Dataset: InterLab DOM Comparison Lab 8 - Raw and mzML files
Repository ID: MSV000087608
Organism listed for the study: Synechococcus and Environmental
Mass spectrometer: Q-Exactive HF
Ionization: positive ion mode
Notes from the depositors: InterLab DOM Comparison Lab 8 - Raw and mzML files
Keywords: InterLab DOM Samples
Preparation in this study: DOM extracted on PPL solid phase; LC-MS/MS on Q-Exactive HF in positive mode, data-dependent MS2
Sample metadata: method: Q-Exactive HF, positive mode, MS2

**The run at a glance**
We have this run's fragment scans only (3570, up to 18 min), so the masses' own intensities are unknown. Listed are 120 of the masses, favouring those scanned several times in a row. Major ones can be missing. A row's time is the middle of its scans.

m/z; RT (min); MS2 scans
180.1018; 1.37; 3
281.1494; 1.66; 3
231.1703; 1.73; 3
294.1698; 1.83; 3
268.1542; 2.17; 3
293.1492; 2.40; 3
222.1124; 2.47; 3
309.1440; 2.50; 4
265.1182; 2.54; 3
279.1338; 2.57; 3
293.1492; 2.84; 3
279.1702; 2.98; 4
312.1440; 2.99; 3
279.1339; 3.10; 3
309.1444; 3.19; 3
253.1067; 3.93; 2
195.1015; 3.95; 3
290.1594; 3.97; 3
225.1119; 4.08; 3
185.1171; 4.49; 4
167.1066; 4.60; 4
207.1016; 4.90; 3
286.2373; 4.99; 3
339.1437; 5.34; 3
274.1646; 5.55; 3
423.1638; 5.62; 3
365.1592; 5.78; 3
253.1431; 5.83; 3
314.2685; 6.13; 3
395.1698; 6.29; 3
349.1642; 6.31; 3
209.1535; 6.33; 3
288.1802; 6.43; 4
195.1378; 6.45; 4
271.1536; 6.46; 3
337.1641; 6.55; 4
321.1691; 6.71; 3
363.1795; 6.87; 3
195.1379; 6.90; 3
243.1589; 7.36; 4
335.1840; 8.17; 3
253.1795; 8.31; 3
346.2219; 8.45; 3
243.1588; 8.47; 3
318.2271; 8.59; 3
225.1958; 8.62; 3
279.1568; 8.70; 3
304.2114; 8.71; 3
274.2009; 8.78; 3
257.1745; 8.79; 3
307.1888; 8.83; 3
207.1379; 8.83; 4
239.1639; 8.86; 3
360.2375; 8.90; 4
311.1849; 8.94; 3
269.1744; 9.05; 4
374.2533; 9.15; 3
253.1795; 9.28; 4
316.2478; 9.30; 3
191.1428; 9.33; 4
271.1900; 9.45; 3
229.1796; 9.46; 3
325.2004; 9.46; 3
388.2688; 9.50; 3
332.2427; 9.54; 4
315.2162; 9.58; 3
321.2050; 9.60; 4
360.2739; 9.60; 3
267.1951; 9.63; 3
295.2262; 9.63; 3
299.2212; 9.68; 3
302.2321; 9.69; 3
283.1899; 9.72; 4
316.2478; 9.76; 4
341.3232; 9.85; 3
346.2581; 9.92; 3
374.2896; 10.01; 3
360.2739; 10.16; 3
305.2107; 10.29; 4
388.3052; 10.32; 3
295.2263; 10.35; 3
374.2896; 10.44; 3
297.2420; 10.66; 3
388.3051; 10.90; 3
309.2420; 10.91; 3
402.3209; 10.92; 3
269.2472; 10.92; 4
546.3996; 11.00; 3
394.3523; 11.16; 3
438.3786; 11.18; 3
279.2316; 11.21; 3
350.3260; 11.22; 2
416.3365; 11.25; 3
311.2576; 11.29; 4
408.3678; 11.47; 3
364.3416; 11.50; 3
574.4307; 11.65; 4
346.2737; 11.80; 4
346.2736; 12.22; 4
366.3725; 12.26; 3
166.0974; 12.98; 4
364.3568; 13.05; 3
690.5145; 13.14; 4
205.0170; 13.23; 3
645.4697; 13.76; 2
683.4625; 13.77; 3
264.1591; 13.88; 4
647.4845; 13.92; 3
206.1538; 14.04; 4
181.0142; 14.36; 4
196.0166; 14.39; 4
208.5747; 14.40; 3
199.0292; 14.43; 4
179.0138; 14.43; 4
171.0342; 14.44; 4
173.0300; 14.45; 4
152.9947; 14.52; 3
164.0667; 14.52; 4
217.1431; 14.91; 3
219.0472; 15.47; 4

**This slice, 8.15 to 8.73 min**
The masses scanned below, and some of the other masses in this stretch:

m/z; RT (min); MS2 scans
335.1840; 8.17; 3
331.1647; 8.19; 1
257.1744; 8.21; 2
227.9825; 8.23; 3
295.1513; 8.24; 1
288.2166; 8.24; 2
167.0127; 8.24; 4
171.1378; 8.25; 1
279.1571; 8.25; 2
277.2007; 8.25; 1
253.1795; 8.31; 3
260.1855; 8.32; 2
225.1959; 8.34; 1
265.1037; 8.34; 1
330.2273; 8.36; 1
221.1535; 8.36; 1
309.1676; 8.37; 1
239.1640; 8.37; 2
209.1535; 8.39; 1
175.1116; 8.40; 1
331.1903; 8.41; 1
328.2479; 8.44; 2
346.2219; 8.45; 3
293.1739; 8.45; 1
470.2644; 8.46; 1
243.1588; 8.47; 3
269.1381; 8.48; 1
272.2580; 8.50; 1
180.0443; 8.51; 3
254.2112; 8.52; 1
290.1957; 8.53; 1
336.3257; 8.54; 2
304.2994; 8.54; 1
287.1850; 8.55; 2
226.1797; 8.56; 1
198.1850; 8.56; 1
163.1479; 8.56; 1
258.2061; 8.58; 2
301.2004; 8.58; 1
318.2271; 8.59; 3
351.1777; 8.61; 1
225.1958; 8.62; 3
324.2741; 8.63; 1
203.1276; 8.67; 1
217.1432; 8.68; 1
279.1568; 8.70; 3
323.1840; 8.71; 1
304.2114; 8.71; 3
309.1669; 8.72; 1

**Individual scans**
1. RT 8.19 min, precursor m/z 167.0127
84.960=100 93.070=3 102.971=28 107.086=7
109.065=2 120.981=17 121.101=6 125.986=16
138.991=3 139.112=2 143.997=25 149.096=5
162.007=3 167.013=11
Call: Likely inorganic or metal-containing ion.

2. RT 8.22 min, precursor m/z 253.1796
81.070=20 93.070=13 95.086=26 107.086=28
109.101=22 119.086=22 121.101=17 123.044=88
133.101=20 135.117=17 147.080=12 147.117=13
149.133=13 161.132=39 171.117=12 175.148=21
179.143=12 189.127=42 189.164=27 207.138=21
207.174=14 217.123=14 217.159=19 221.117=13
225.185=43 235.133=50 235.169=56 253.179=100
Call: C15H25O3+; most likely C15H24O3 as [M+H]+. No structure assigned.
Annotated peaks:
- 81.070 C6H9+
- 93.070 C7H9+
- 95.086 C7H11+
- 107.086 C8H11+
- 109.101 C8H13+
- 119.086 C9H11+
- 121.101 C9H13+
- 123.044 C7H7O2+
- 133.101 C10H13+
- 135.117 C10H15+
- 147.117 C11H15+
- 149.133 C11H17+
- 161.132 C12H17+ (loss of C3H8O3)
- 171.117 C13H15+
- 175.148 C13H19+ (loss of C2H6O3)
- 179.143 C12H19O+ (loss of C3H6O2)
- 189.127 C13H17O+
- 189.164 C14H21+ (loss of CH2O2 + H2O)
- 207.138 C13H19O2+ (loss of C2H6O)
- 207.174 C14H23O+ (loss of CH2O2)
- 217.159 C15H21O+ (loss of 2 H2O)
- 225.185 C14H25O2+ (loss of CO)
- 235.169 C15H23O2+ (loss of H2O)
- 253.179 C15H25O3+ precursor

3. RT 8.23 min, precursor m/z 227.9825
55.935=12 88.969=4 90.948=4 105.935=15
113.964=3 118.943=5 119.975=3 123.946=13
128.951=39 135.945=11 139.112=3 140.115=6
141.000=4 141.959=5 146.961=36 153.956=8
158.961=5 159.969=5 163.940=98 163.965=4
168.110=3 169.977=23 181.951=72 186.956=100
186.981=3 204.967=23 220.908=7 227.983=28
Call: Likely inorganic or metal-containing ion.

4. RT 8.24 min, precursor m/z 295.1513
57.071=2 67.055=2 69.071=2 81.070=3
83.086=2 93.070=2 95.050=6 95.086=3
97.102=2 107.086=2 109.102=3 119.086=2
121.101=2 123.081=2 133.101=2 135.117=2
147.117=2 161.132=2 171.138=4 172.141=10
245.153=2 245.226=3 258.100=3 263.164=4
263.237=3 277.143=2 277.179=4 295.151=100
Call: C14H24NaO5+; most likely C14H24O5 as [M+Na]+. No structure assigned. Another ion of the same compound would help confirm this.
Annotated peaks:
- 57.071 C4H9+
- 67.055 C5H7+
- 69.071 C5H9+
- 81.070 C6H9+
- 83.086 C6H11+
- 93.070 C7H9+
- 95.050 C6H7O+
- 95.086 C7H11+
- 97.102 C7H13+
- 107.086 C8H11+
- 109.102 C8H13+
- 119.086 C9H11+
- 121.101 C9H13+
- 123.081 C8H11O+
- 133.101 C10H13+
- 135.117 C10H15+
- 147.117 C11H15+
- 161.132 C12H17+
- 171.138 C10H19O2+
- 295.151 C14H24NaO5+ precursor

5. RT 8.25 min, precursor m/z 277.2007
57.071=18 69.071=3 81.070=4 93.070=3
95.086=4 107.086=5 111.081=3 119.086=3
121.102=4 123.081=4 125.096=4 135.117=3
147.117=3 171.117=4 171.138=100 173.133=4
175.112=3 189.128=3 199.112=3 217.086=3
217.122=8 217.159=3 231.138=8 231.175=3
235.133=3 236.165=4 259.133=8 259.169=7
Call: Tentative composition C14H29O5+. This spectrum alone may not be enough to confirm it.
Annotated peaks:
- 57.071 C4H9+
- 95.086 C7H11+
- 107.086 C8H11+
- 121.102 C9H13+
- 125.096 C8H13O+
- 171.138 C10H19O2+

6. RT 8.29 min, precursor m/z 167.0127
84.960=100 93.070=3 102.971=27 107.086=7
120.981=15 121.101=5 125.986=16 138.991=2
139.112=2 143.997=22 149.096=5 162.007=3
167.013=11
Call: Likely inorganic or metal-containing ion.

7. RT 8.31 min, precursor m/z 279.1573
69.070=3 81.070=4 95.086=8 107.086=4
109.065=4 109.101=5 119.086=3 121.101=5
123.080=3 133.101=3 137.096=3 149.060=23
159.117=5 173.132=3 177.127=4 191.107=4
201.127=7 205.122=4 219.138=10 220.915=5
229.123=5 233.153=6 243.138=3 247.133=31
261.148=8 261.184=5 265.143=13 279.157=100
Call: Neutral losses: H2O to 261.148, CH4O to 247.133, CH2O2 to 233.153, C2H4O2 to 219.138. Small ions: 173.132 C13H17+, 159.117 C12H15+, 137.096 C9H13O+, 133.101 C10H13+, 123.080 C8H11O+, 121.101 C9H13+, 119.086 C9H11+, 109.101 C8H13+, 109.065 C7H9O+, 107.086 C8H11+, 95.086 C7H11+, 81.070 C6H9+, 69.070 C5H9+. Formula candidates: C10H24N4O3P+ 0.37. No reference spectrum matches.

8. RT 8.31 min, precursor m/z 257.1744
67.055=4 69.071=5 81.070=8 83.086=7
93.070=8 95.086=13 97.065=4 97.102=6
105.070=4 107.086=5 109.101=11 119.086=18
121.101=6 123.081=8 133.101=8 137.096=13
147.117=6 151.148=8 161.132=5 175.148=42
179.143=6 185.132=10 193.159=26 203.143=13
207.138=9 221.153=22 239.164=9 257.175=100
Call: C14H25O4+; most likely C14H24O4 as [M+H]+. No structure assigned.
Annotated peaks:
- 67.055 C5H7+
- 69.071 C5H9+
- 81.070 C6H9+
- 83.086 C6H11+
- 93.070 C7H9+
- 95.086 C7H11+
- 97.065 C6H9O+
- 97.102 C7H13+
- 105.070 C8H9+
- 107.086 C8H11+
- 109.101 C8H13+
- 119.086 C9H11+
- 121.101 C9H13+
- 123.081 C8H11O+
- 133.101 C10H13+
- 137.096 C9H13O+
- 147.117 C11H15+
- 151.148 C11H19+
- 161.132 C12H17+
- 175.148 C13H19+
- 179.143 C12H19O+ (loss of C2H6O3)
- 185.132 C14H17+
- 193.159 C13H21O+ (loss of CH2O2 + H2O)
- 203.143 C14H19O+ (loss of 3 H2O)
- 207.138 C13H19O2+
- 221.153 C14H21O2+ (loss of 2 H2O)
- 239.164 C14H23O3+ (loss of H2O)
- 257.175 C14H25O4+ precursor

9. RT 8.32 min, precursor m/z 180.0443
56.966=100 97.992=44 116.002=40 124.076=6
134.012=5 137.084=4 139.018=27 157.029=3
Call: Probably not a sample metabolite as such: calcium adduct ion, CaC6H10N3O+.

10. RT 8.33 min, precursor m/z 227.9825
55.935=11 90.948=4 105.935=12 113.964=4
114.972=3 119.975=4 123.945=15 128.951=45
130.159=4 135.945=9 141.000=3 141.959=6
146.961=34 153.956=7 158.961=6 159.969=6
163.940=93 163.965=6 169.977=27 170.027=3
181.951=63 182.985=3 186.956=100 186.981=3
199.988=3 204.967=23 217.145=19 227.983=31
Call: Likely inorganic or metal-containing ion.

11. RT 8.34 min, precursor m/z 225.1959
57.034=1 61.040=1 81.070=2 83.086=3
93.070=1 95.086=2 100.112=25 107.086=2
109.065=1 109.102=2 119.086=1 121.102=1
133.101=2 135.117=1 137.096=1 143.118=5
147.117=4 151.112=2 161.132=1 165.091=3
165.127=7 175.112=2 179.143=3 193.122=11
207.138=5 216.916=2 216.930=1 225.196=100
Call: Likely Dicyclohexylurea, O=C(NC1CCCCC1)NC1CCCCC1 or a close isomer (C13H24N2O, [M+H]+).
Annotated peaks:
- 57.034 C3H5O+
- 81.070 C6H9+
- 83.086 C6H11+
- 93.070 C7H9+
- 95.086 C7H11+
- 100.112 C6H14N+
- 107.086 C8H11+
- 109.065 C7H9O+
- 109.102 C8H13+
- 119.086 C9H11+
- 121.102 C9H13+
- 133.101 C10H13+
- 135.117 C10H15+ (loss of C3H10N2O)
- 137.096 C9H13O+ (loss of C4H12N2)
- 143.118 C7H15N2O+ (loss of C6H10)
- 147.117 C11H15+
- 151.112 C10H15O+ (loss of C3H10N2)
- 161.132 C12H17+
- 165.127 C11H17O+ (loss of C2H8N2)
- 179.143 C12H19O+ (loss of CH6N2)
- 225.196 C13H25N2O+ precursor
Chance of each structure for C13H24N2O [M+H]+:
- 0.45 Dicyclohexylurea, O=C(NC1CCCCC1)NC1CCCCC1
- 0.55 other

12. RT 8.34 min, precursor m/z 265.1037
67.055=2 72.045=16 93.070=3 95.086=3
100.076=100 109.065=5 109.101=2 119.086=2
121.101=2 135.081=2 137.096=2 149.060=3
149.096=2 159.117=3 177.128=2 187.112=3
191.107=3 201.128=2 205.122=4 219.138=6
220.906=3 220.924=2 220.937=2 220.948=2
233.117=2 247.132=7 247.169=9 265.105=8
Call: Small ions: 100.076 C5H10NO+. Formula candidates: C10H21N2O2S2+ 0.11. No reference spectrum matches.

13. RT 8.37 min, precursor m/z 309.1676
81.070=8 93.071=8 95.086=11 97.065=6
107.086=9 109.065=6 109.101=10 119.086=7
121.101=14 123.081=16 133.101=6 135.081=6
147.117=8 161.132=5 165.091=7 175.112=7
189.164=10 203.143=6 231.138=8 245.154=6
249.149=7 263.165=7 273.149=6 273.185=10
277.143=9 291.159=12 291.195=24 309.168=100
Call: Small ions: 161.132 C12H17+, 147.117 C11H15+, 133.101 C10H13+, 123.081 C8H11O+, 121.101 C9H13+, 119.086 C9H11+, 109.101 C8H13+, 109.065 C7H9O+, 107.086 C8H11+, 97.065 C6H9O+, 95.086 C7H11+. No formula scored well. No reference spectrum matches.

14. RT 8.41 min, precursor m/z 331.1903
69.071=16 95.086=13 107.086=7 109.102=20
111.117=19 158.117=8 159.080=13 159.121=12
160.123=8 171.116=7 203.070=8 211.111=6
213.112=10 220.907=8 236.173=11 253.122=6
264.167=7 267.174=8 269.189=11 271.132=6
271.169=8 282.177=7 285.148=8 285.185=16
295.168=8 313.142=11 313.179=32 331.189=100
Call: The ion is C20H27O4+.
Annotated peaks:
- 69.071 C5H9+
- 95.086 C7H11+
- 107.086 C8H11+
- 109.102 C8H13+
- 111.117 C8H15+
- 159.080 C11H11O+
- 171.116 C13H15+
- 203.070 C12H11O3+
- 211.111 C15H15O+
- 213.112 C11H17O4+
- 253.122 C17H17O2+
- 267.174 C19H23O+ (loss of CH2O2 + H2O)
- 271.169 C18H23O2+ (loss of C2H4O2)
- 285.148 C18H21O3+ (loss of C2H6O)
- 285.185 C19H25O2+ (loss of CH2O2)
- 331.189 C20H27O4+ precursor

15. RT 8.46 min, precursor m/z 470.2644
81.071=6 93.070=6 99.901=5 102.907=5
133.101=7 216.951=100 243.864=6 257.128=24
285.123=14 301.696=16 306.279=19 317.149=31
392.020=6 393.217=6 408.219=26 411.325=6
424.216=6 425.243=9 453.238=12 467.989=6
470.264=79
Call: The ion is C26H36N3O5+. A better scan would help confirm this.

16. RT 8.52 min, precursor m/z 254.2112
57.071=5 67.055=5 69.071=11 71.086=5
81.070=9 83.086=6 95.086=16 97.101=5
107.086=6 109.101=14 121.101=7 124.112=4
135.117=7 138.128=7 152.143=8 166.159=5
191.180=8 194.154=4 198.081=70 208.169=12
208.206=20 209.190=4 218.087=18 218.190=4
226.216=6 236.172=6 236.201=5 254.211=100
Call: The ion is C15H28NO2+.
Annotated peaks:
- 57.071 C4H9+
- 67.055 C5H7+
- 69.071 C5H9+
- 71.086 C5H11+
- 81.070 C6H9+
- 83.086 C6H11+
- 95.086 C7H11+
- 97.101 C7H13+
- 107.086 C8H11+
- 109.101 C8H13+
- 121.101 C9H13+
- 124.112 C8H14N+
- 135.117 C10H15+
- 138.128 C9H16N+
- 152.143 C10H18N+
- 166.159 C11H20N+ (loss of C4H8O2)
- 191.180 C14H23+ (loss of CH5NO2)
- 194.154 C12H20NO+ (loss of C3H8O)
- 208.169 C13H22NO+ (loss of C2H6O)
- 208.206 C14H26N+ (loss of CH2O2)
- 209.190 C14H25O+ (loss of CH3NO)
- 226.216 C14H28NO+ (loss of CO)
- 236.201 C15H26NO+ (loss of H2O)
- 254.211 C15H28NO2+ precursor

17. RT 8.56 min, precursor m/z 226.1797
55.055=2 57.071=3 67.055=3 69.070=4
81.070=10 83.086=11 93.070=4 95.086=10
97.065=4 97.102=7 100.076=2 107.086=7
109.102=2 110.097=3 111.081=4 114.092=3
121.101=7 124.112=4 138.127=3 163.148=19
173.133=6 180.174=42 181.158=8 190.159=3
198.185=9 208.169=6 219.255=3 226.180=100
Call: The ion is C13H24NO2+.
Annotated peaks:
- 55.055 C4H7+
- 57.071 C4H9+
- 67.055 C5H7+
- 69.070 C5H9+
- 81.070 C6H9+
- 83.086 C6H11+
- 93.070 C7H9+
- 95.086 C7H11+
- 97.065 C6H9O+
- 97.102 C7H13+
- 100.076 C5H10NO+
- 107.086 C8H11+
- 109.102 C8H13+
- 110.097 C7H12N+
- 111.081 C7H11O+
- 114.092 C6H12NO+
- 121.101 C9H13+
- 124.112 C8H14N+
- 138.127 C9H16N+ (loss of C4H8O2)
- 163.148 C12H19+ (loss of CH5NO2)
- 173.133 C13H17+ (loss of 2 H2O + NH3)
- 180.174 C12H22N+ (loss of CH2O2)
- 181.158 C12H21O+ (loss of CH3NO)
- 190.159 C13H20N+ (loss of 2 H2O)
- 198.185 C12H24NO+ (loss of CO)
- 208.169 C13H22NO+ (loss of H2O)
- 226.180 C13H24NO2+ precursor

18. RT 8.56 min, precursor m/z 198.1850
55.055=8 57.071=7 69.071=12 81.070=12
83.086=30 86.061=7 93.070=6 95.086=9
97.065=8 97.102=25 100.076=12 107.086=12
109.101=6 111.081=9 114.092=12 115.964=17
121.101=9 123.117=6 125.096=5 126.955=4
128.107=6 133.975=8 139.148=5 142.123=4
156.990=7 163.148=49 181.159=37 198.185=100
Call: The ion is C12H24NO+.
Annotated peaks:
- 55.055 C4H7+
- 57.071 C4H9+
- 69.071 C5H9+
- 81.070 C6H9+
- 83.086 C6H11+
- 86.061 C4H8NO+
- 93.070 C7H9+
- 95.086 C7H11+
- 97.065 C6H9O+
- 97.102 C7H13+
- 100.076 C5H10NO+ (loss of C7H14)
- 107.086 C8H11+
- 109.101 C8H13+ (loss of C4H11NO)
- 111.081 C7H11O+ (loss of C5H13N)
- 114.092 C6H12NO+ (loss of C6H12)
- 121.101 C9H13+
- 123.117 C9H15+ (loss of C3H9NO)
- 125.096 C8H13O+ (loss of C4H11N)
- 128.107 C7H14NO+ (loss of C5H10)
- 139.148 C10H19+ (loss of C2H5NO)
- 142.123 C8H16NO+ (loss of C4H8)
- 163.148 C12H19+ (loss of H2O + NH3)
- 181.159 C12H21O+ (loss of NH3)
- 198.185 C12H24NO+ precursor

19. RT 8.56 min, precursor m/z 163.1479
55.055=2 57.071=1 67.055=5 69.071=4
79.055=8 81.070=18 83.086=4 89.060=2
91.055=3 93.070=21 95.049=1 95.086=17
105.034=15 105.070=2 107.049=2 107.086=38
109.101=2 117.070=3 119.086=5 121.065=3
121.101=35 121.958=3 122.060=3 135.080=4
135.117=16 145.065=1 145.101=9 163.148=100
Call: The ion is C12H19+. May be an in-source fragment.
Annotated peaks:
- 55.055 C4H7+
- 67.055 C5H7+ (loss of C7H12)
- 69.071 C5H9+ (loss of C7H10)
- 79.055 C6H7+ (loss of C6H12)
- 81.070 C6H9+ (loss of C6H10)
- 83.086 C6H11+ (loss of C6H8)
- 91.055 C7H7+ (loss of C5H12)
- 93.070 C7H9+ (loss of C5H10)
- 95.086 C7H11+ (loss of C5H8)
- 105.070 C8H9+ (loss of C4H10)
- 107.086 C8H11+ (loss of C4H8)
- 119.086 C9H11+ (loss of C3H8)
- 121.101 C9H13+ (loss of C3H6)
- 135.117 C10H15+ (loss of C2H4)
- 163.148 C12H19+ precursor

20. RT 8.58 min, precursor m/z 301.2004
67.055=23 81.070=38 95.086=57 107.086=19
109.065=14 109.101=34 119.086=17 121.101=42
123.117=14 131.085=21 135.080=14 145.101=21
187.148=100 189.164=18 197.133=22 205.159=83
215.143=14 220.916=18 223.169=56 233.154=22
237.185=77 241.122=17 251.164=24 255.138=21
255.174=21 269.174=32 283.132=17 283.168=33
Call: C16H29O5+; most likely C16H28O5 as [M+H]+. No structure assigned.
Annotated peaks:
- 67.055 C5H7+
- 81.070 C6H9+
- 95.086 C7H11+
- 107.086 C8H11+
- 109.065 C7H9O+
- 109.101 C8H13+
- 119.086 C9H11+
- 121.101 C9H13+
- 123.117 C9H15+
- 131.085 C10H11+
- 135.080 C9H11O+
- 145.101 C11H13+
- 187.148 C14H19+
- 189.164 C14H21+
- 197.133 C15H17+
- 205.159 C14H21O+
- 215.143 C15H19O+
- 223.169 C14H23O2+ (loss of C2H6O3)
- 233.154 C15H21O2+
- 237.185 C15H25O2+ (loss of CH2O2 + H2O)
- 251.164 C15H23O3+

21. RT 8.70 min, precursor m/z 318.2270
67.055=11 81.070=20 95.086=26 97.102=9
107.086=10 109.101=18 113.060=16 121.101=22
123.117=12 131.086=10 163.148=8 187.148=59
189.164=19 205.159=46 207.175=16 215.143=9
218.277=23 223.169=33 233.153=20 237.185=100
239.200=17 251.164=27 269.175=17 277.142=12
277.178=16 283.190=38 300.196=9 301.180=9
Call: Elutes with scan 20, and together they fit one molecule, C16H28O5, as [M+H]+ there and [M+NH4]+ here. The ion is then C16H32NO5+.
Annotated peaks:
- 67.055 C5H7+
- 81.070 C6H9+
- 95.086 C7H11+
- 97.102 C7H13+
- 107.086 C8H11+
- 109.101 C8H13+
- 113.060 C6H9O2+
- 121.101 C9H13+
- 123.117 C9H15+
- 131.086 C10H11+
- 163.148 C12H19+
- 187.148 C14H19+
- 189.164 C14H21+
- 205.159 C14H21O+
- 207.175 C14H23O+
- 215.143 C15H19O+
- 223.169 C14H23O2+
- 233.153 C15H21O2+
- 237.185 C15H25O2+
- 239.200 C15H27O2+ (loss of CH5NO3)
- 251.164 C15H23O3+
- 269.175 C15H25O4+
- 283.190 C16H27O4+ (loss of H2O + NH3)

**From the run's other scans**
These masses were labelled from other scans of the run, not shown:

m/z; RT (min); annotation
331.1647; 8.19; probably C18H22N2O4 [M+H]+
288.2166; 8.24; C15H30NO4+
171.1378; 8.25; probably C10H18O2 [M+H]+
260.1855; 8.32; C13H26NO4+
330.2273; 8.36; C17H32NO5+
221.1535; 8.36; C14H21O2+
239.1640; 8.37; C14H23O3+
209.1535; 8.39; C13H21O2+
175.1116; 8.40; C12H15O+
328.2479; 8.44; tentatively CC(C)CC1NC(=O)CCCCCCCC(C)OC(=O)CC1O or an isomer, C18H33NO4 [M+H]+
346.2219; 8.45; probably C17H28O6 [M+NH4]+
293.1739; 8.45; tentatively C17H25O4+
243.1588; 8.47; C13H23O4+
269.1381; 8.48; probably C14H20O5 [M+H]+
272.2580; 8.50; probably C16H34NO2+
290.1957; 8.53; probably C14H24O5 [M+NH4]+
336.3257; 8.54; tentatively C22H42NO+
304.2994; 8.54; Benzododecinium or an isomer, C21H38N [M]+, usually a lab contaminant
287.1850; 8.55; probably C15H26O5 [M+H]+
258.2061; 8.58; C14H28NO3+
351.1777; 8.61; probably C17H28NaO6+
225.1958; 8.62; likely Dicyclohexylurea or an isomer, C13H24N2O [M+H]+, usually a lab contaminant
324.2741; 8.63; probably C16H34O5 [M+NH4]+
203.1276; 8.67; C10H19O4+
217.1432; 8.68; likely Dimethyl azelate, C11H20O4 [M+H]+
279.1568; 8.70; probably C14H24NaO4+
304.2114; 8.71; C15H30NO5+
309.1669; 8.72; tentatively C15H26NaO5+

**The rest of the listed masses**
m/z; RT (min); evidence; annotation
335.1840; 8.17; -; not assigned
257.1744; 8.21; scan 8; probably C14H24O4 [M+H]+
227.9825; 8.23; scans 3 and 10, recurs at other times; probably an inorganic or metal-containing ion (perhaps background, or a peak's tail)
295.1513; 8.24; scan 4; probably C14H24O5 [M+Na]+
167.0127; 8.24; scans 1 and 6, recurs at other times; probably an inorganic or metal-containing ion (perhaps background, or a peak's tail)
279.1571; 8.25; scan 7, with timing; probably [M+Na]+ of the molecule that gives 257.1744 (C14H24O4)
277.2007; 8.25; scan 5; tentatively C14H29O5+
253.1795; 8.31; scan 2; probably C15H24O3 [M+H]+
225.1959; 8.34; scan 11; likely Dicyclohexylurea or an isomer, C13H24N2O [M+H]+, usually a lab contaminant
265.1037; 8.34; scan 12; not assigned
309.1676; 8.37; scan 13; not assigned
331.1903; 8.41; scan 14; C20H27O4+
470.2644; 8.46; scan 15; probably C26H36N3O5+
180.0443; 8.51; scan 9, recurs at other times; probably a calcium adduct ion (perhaps background, or a peak's tail)
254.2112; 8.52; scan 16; C15H28NO2+
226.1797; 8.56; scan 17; C13H24NO2+
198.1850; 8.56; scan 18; C12H24NO+
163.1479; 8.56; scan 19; C12H19+
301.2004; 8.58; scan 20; probably C16H28O5 [M+H]+
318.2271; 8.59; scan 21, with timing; probably [M+NH4]+ of the molecule that gives 301.2004 (C16H28O5)
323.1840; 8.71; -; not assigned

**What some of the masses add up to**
- At 8.21 min, 2 masses probably come from one molecule, C14H24O4: 257.1744 [M+H]+ and 279.1571 [M+Na]+.
- At 8.58 min, 2 masses probably come from one molecule, C16H28O5: 301.2004 [M+H]+ and 318.2271 [M+NH4]+.